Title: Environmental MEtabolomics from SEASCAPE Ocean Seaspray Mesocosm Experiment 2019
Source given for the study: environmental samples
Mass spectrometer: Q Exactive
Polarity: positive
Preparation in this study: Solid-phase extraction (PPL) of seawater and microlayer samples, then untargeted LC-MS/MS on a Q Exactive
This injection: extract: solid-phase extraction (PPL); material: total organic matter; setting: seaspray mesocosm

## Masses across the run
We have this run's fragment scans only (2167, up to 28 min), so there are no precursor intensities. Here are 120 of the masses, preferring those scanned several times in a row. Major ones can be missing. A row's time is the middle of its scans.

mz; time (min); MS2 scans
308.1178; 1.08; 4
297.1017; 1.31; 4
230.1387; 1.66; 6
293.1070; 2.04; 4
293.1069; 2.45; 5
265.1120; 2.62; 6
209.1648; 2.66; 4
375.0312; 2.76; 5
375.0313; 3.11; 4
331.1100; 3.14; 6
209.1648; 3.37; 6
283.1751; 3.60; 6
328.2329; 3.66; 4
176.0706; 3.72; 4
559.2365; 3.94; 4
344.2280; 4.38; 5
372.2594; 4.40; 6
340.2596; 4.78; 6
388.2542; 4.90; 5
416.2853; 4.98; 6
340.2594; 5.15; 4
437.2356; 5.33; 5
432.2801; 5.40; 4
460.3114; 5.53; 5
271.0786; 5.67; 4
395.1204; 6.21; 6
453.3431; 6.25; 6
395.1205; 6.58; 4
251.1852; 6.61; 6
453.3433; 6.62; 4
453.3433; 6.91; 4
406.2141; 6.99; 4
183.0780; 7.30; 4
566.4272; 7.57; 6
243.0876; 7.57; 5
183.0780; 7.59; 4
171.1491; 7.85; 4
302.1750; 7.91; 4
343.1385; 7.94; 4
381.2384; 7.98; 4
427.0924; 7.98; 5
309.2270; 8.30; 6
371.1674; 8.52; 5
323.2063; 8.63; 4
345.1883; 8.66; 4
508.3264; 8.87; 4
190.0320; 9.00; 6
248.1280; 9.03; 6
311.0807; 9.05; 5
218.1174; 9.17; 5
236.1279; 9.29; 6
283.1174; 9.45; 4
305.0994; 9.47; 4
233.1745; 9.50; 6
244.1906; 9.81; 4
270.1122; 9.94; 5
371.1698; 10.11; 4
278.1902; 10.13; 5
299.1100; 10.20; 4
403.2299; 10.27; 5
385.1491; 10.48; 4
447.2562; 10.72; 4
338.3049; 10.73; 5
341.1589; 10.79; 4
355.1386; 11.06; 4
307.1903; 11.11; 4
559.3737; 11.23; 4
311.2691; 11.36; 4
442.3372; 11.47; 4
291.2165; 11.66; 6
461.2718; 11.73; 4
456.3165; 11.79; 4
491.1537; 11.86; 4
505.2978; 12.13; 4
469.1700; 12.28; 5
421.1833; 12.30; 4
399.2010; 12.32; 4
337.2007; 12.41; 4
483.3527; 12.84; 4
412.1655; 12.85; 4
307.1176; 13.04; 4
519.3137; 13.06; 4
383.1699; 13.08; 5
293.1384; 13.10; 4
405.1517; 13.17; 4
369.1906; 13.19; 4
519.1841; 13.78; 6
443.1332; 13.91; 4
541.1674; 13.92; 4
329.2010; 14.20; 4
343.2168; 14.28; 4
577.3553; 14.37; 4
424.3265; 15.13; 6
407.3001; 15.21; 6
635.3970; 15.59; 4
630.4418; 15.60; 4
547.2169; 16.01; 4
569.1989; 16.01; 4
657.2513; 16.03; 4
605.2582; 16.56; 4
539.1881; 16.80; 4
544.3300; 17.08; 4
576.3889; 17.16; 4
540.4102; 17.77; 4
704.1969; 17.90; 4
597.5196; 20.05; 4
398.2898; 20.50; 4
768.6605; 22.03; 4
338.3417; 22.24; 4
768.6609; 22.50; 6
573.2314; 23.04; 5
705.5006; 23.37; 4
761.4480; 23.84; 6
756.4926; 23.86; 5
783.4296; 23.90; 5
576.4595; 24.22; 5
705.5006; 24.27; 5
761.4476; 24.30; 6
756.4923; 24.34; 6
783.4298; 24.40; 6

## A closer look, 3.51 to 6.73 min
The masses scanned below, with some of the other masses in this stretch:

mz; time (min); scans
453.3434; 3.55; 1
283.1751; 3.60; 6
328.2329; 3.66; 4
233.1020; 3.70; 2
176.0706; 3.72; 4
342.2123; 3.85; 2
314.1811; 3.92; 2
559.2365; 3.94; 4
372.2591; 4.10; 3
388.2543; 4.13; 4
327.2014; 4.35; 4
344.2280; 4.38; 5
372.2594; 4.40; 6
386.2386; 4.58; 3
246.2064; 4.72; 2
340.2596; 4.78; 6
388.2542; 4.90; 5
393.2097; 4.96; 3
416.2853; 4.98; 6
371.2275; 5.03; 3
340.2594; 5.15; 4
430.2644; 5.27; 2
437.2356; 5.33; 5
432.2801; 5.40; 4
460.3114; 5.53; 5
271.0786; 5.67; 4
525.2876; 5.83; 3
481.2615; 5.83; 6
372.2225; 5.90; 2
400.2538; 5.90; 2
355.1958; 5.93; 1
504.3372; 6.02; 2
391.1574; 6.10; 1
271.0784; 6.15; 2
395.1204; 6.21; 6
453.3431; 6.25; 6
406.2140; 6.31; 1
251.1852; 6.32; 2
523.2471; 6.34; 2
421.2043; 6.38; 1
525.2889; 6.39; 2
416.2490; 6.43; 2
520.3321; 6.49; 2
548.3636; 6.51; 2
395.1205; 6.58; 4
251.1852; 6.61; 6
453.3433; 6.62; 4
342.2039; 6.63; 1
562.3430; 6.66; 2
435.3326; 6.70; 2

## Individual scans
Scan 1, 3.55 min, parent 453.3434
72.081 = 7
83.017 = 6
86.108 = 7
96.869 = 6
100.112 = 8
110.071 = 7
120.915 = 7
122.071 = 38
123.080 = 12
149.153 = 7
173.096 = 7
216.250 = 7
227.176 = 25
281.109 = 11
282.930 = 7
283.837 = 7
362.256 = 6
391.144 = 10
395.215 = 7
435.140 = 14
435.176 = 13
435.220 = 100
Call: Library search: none. Formula: undetermined. By mass alone: 122.071 C6H8N3+, 110.071 C5H8N3+, 100.112 C6H14N+, 72.081 C4H10N+.

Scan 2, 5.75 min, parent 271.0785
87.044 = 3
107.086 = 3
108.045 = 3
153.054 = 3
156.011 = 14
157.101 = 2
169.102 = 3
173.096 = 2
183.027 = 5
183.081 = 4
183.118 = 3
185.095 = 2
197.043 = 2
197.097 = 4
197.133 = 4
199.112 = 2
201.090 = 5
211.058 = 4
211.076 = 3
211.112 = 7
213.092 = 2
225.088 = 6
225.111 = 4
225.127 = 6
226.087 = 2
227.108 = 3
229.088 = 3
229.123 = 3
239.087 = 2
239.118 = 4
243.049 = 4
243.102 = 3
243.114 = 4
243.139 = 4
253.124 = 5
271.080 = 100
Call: Probably not a sample metabolite as such: calcium adduct ion, CaC10H19N2O2S+. Estimated probability 0.56.

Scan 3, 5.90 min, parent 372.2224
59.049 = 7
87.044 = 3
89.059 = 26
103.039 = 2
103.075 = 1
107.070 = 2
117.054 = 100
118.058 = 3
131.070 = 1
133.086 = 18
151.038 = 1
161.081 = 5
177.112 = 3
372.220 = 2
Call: [M+NH4]+ of C15H30O9, probably COC(=O)COCCOCCOCCOCCOCCOCCO. Estimated probability 0.73. Class: Carboxylic acids and derivatives.
Assigned peaks:
- 59.049 C3H7O+
- 89.059 C4H9O2+ (piece *CCOCCO)
- 117.054 C5H9O3+
- 133.086 C6H13O3+ (piece *CCOCCOCCO)
- 161.081 C7H13O4+
- 372.220 precursor
Candidates for C15H30O9 [M+NH4]+, with the chance of each:
- COC(=O)COCCOCCOCCOCCOCCOCCO 0.73
- O=C(O)CCOCCOCCOCCOCCOCCOCCO 0.05
- none of these 0.22

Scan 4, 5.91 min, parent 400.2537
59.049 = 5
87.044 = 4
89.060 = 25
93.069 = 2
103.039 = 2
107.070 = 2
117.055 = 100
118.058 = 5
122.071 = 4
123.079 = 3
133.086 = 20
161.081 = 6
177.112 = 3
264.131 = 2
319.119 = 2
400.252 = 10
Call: Likely formula C17H34O9 ([M+NH4]+, ion C17H38NO9+). Estimated probability 0.86. Class: Carboxylic acids and derivatives.
Assigned peaks:
- 59.049 C3H7O+
- 89.060 C4H9O2+
- 117.055 C5H9O3+
- 133.086 C6H13O3+
- 161.081 C7H13O4+
- 400.252 precursor
Candidates for C17H34O9 [M+NH4]+, with the chance of each:
- CCOCCOCCOCCOCCOCCOCCOCC(=O)OC 0.50
- CCOC(=O)CCOCCOCCOCCOCCOCCOCCO 0.14
- none of these 0.36

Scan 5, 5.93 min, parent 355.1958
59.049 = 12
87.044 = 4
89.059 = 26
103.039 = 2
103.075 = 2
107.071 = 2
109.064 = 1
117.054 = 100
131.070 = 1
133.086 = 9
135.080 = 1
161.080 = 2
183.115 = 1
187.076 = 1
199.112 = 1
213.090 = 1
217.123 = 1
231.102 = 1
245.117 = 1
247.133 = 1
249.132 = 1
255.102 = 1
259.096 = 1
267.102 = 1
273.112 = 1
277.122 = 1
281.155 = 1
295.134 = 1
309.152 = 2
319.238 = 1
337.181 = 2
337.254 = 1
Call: Elutes with scan 3, and together they fit one molecule, C15H30O9, as [M+NH4]+ there and [M+H]+ here. Tentatively COC(=O)COCCOCCOCCOCCOCCOCCO (C15H30O9, [M+H]+). Estimated probability 0.61.
Assigned peaks:
- 59.049 C3H7O+
- 89.059 C4H9O2+
- 117.054 C5H9O3+
- 133.086 C6H13O3+
Candidates for C15H30O9 [M+H]+, with the chance of each:
- COC(=O)COCCOCCOCCOCCOCCOCCO 0.61
- none of these 0.39

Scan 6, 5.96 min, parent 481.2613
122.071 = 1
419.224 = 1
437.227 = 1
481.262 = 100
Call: Best ion formula, uncertain: C20H42NaO11+. This scan alone may not settle the call.

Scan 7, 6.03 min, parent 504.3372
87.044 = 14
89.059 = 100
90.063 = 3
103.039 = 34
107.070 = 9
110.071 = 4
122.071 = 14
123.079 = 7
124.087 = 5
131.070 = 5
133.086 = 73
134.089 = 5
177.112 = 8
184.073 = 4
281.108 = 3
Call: Likely formula C22H46O11 ([M+NH4]+, ion C22H50NO11+). Estimated probability 0.86. Class: Organooxygen compounds.
Assigned peaks:
- 87.044 C4H7O2+
- 89.059 C4H9O2+
- 103.039 C4H7O3+
- 107.070 C4H11O3+
- 131.070 C6H11O3+
- 133.086 C6H13O3+
- 177.112 C8H17O4+
Candidates for C22H46O11 [M+NH4]+, with the chance of each:
- CCOCCOCCOCCOCCOCCOCCOCCOCCOCCOCCO 0.10
- OCCOCCOCCOCCOCCCCOCCOCCOCCOCCOCCO 0.07
- none of these 0.83

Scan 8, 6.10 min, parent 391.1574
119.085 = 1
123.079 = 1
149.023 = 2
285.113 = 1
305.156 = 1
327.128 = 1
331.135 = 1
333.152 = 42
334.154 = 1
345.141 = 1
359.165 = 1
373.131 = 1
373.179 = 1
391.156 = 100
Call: Likely formula C15H28O10 ([M+Na]+, ion C15H28NaO10+). This scan alone may not settle the call. Estimated probability 0.90.
Assigned peaks:
- 149.023 C8H5O3+
- 333.152 C13H26NaO8+ (loss of C2H2O2)
- 391.156 precursor
Candidates for C15H28O10 [M+Na]+, with the chance of each:
- COC(=O)COCCOCCOCCOCCOCCOCC(=O)O 0.39
- none of these 0.61

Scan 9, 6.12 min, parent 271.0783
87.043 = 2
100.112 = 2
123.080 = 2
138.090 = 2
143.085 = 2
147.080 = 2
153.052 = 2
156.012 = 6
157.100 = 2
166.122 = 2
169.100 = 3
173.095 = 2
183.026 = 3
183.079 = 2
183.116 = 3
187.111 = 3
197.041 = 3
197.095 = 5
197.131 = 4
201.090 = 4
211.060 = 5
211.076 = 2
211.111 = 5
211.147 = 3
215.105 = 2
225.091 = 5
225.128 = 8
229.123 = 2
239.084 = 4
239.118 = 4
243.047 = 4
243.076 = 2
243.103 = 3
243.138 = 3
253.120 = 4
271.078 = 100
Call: Probably not a sample metabolite as such: calcium adduct ion, CaC10H19N2O2S+. Estimated probability 0.56.

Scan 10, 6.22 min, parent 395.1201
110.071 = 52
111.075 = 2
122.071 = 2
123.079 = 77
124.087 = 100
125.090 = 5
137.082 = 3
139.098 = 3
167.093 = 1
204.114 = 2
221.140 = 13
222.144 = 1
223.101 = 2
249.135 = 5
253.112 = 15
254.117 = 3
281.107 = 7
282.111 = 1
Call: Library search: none. Tentative formulas, best first: C17H23N4O3S2+, score 0.48. By mass alone: 124.087 C6H10N3+, 110.071 C5H8N3+. Possible markers: 110.071 (histidine immonium).

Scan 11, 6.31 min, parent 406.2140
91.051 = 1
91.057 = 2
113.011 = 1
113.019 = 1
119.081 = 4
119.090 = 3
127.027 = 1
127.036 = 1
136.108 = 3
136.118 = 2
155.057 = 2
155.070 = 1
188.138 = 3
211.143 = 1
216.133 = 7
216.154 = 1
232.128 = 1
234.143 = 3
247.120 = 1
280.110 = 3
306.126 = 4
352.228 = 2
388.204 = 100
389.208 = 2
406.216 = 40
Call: Likely formula C23H32ClNO3 ([M+H]+, ion C23H33ClNO3+). Estimated probability 0.88.
Assigned peaks:
- 388.204 C23H31ClNO2+ (loss of H2O)
- 406.216 precursor
Candidates for C23H32ClNO3 [M+H]+, with the chance of each:
- halichlorine, CC1C=CC(O)C=C(Cl)CCOC(=O)C2=CCC3CCCC4(CCCC14)N3C2 0.18
- none of these 0.82

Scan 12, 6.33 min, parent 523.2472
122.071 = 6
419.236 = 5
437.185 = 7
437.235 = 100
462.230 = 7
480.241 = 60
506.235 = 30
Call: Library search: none. Formula: undetermined. Losses from the precursor: HNCO to 480.241. By mass alone: 122.071 C6H8N3+.

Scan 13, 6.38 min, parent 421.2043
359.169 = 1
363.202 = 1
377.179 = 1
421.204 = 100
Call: Tentatively COC(=O)COCCOCCOCCOCCOCCOCCOCCO (C17H34O10, [M+Na]+). Estimated probability 0.65. Class: Carboxylic acids and derivatives. This ion alone may not settle the call.
Assigned peaks:
- 363.202 C17H31O8+
- 377.179 C15H30NaO9+ (loss of C2H4O)
- 421.204 precursor

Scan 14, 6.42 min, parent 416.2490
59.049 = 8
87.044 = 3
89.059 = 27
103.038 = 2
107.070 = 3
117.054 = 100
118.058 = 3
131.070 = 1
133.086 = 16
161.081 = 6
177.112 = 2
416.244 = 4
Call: Comes out with scan 13, and the two masses fit one molecule, C17H34O10, as [M+Na]+ there and [M+NH4]+ here. [M+NH4]+ of C17H34O10, probably COC(=O)COCCOCCOCCOCCOCCOCCOCCO. Estimated probability 0.70. Class: Carboxylic acids and derivatives.
Assigned peaks:
- 59.049 C3H7O+
- 89.059 C4H9O2+ (piece *CCOCCO)
- 117.054 C5H9O3+
- 133.086 C6H13O3+ (piece *CCOCCOCCO)
- 161.081 C7H13O4+
Candidates for C17H34O10 [M+NH4]+, with the chance of each:
- COC(=O)COCCOCCOCCOCCOCCOCCOCCO 0.70
- O=C(O)CCOCCOCCOCCOCCOCCOCCOCCO 0.04
- none of these 0.26

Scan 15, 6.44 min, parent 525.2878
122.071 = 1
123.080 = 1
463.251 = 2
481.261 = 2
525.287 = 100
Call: Tentatively undecaethylene glycol, OCCOCCOCCOCCOCCOCCOCCOCCOCCOCCOCCO or a related isomer (C22H46O12, [M+Na]+). This scan alone may not settle the call. Estimated probability 0.67.
Assigned peaks:
- 123.080 C8H11O+
- 463.251 C20H40NaO10+ (loss of C2H6O2)
- 481.261 C20H42NaO11+ (loss of C2H4O)
- 525.287 precursor
Candidates for C22H46O12 [M+Na]+, with the chance of each:
- undecaethylene glycol, OCCOCCOCCOCCOCCOCCOCCOCCOCCOCCOCCO 0.30
- none of these 0.70

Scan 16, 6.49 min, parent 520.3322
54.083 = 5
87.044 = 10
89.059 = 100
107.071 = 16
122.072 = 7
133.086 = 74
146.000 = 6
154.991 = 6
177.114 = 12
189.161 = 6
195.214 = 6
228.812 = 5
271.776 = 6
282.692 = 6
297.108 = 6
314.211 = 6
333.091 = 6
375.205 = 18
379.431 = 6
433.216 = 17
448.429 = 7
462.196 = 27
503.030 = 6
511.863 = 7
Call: [M+NH4]+ of C22H46O12, probably undecaethylene glycol, OCCOCCOCCOCCOCCOCCOCCOCCOCCOCCOCCO. Estimated probability 0.78. Class: Organooxygen compounds.
Assigned peaks:
- 87.044 C4H7O2+
- 89.059 C4H9O2+ (piece *CCOCCO)
- 107.071 C4H11O3+ (piece *OCCOCCO)
- 133.086 C6H13O3+ (piece *CCOCCOCCO)
- 177.114 C11H15NO+•
Candidates for C22H46O12 [M+NH4]+, with the chance of each:
- undecaethylene glycol, OCCOCCOCCOCCOCCOCCOCCOCCOCCOCCOCCO 0.78
- CCOC(O)COCCOCCOCCOCCOCCOCCOCCOCCOCCO 0.04
- none of these 0.18

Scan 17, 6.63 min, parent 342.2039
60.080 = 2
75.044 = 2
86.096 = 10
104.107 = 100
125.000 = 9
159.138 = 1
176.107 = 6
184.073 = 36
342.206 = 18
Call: Likely formula C14H32NO6P ([M+H]+, ion C14H33NO6P+). Estimated probability 0.80.
Assigned peaks:
- 86.096 C5H12N+
- 104.107 C5H14NO+
- 125.000 C2H6O4P+
- 176.107 C11H14NO+
- 184.073 C5H15NO4P+
- 342.206 precursor
Candidates, with the chance of each:
- CCCCCCOCC(O)COP(=O)([O-])OCC[N+](C)(C)C as [M+H]+ (in silico) 0.14
- CCCOCC(COP(=O)(O)OCC[N+](C)(C)C)OCCC as [M+H]+ 0.05
- CCCCCCOC(CO)COP(=O)([O-])OCC[N+](C)(C)C as [M+H]+ (in silico) 0.03
- none of these 0.78

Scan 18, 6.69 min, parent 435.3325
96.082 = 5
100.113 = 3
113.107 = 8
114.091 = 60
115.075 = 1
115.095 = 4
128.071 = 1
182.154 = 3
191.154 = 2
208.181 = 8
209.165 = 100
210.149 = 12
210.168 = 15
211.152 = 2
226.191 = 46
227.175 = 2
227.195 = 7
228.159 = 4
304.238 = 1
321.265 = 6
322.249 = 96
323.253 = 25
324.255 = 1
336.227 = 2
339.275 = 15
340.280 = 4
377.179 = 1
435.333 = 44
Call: Best ion formula, uncertain: C24H43N4O3+. Estimated probability 0.57.
Assigned peaks:
- 113.107 C6H13N2+
- 114.091 C6H12NO+
- 208.181 C12H22N3+
- 209.165 C12H21N2O+
- 210.149 C12H20NO2+
- 226.191 C12H24N3O+
- 228.159 C12H22NO3+
- 321.265 C18H33N4O+
- 322.249 C18H32N3O2+
- 339.275 C18H35N4O2+ (loss of C6H8O)
- 435.333 precursor

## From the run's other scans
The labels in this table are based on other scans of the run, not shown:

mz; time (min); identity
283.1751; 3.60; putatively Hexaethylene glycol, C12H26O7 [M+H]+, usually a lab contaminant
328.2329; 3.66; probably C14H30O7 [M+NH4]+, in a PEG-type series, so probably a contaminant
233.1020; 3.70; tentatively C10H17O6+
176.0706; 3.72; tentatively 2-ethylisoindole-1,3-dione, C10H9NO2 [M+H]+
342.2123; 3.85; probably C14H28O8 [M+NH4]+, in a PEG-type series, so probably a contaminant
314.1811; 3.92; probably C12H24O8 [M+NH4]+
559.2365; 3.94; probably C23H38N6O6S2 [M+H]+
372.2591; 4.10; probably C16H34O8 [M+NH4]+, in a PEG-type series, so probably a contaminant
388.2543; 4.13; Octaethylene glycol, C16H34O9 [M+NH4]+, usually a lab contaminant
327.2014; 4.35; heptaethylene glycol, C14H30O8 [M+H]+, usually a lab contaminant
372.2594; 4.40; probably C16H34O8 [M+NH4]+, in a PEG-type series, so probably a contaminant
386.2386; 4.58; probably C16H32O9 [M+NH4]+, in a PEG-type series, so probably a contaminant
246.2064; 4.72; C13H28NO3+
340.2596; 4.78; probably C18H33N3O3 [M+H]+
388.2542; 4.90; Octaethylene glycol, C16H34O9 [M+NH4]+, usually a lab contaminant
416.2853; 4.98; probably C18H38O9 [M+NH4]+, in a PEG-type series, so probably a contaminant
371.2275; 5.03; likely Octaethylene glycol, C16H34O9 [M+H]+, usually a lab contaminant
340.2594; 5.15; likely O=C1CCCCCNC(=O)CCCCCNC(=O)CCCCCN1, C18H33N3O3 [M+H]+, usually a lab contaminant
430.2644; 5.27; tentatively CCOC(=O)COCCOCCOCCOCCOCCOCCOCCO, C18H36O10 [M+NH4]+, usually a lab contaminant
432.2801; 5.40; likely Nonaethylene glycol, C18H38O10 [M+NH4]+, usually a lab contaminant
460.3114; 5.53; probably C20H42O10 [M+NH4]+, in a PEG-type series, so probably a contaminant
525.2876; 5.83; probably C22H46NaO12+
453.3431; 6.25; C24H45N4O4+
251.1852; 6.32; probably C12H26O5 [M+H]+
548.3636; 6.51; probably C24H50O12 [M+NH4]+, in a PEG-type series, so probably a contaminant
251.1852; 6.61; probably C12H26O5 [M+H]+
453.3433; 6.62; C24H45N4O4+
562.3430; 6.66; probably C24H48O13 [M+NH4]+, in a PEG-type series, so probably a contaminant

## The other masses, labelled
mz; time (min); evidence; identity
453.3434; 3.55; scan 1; not assigned
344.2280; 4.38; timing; probably [M+NH4]+ of the molecule that gives 327.2014 (heptaethylene glycol), usually a lab contaminant
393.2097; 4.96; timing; probably [M+Na]+ of the molecule that gives 371.2275 (likely Octaethylene glycol), usually a lab contaminant
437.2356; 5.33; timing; probably [M+Na]+ of the molecule that gives 432.2801 (likely Nonaethylene glycol), usually a lab contaminant
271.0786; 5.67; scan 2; probably a calcium adduct ion
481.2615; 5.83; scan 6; tentatively C20H42NaO11+
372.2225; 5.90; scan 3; likely COC(=O)COCCOCCOCCOCCOCCOCCO, C15H30O9 [M+NH4]+, usually a lab contaminant
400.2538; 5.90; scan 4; probably C17H34O9 [M+NH4]+, in a PEG-type series, so probably a contaminant
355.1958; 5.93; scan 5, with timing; probably [M+H]+ of the molecule that gives 372.2225 (likely COC(=O)COCCOCCOCCOCCOCCOCCO), usually a lab contaminant
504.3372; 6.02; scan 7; probably C22H46O11 [M+NH4]+, in a PEG-type series, so probably a contaminant
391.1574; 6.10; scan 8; probably C15H28O10 [M+Na]+
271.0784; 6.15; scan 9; probably a calcium adduct ion
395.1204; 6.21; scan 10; not assigned
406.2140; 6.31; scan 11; probably C23H32ClNO3 [M+H]+
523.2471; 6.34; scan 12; not assigned
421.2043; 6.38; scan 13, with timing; probably [M+Na]+ of the molecule that gives 416.2490 (likely COC(=O)COCCOCCOCCOCCOCCOCCOCCO), usually a lab contaminant
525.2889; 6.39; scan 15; tentatively undecaethylene glycol or an isomer, C22H46O12 [M+Na]+, usually a lab contaminant
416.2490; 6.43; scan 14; likely COC(=O)COCCOCCOCCOCCOCCOCCOCCO, C17H34O10 [M+NH4]+, usually a lab contaminant
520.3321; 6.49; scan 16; likely undecaethylene glycol, C22H46O12 [M+NH4]+, usually a lab contaminant
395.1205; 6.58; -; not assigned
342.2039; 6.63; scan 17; probably C14H32NO6P [M+H]+
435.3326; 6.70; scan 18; tentatively C24H43N4O3+

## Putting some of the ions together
- At 4.35 min, 2 masses probably come from one molecule, heptaethylene glycol (C14H30O8), usually a lab contaminant: 327.2014 [M+H]+ and 344.2280 [M+NH4]+.
- At 5.03 min, 2 masses probably come from one molecule, likely Octaethylene glycol (C16H34O9), usually a lab contaminant: 371.2275 [M+H]+ and 393.2097 [M+Na]+.
- At 5.40 min, 2 masses probably come from one molecule, likely Nonaethylene glycol (C18H38O10), usually a lab contaminant: 432.2801 [M+NH4]+ and 437.2356 [M+Na]+.
- At 5.90 min, 2 masses probably come from one molecule, likely COC(=O)COCCOCCOCCOCCOCCOCCO (C15H30O9), usually a lab contaminant: 372.2225 [M+NH4]+ and 355.1958 [M+H]+.
- At 6.43 min, 2 masses probably come from one molecule, likely COC(=O)COCCOCCOCCOCCOCCOCCOCCO (C17H34O10), usually a lab contaminant: 416.2490 [M+NH4]+ and 421.2043 [M+Na]+.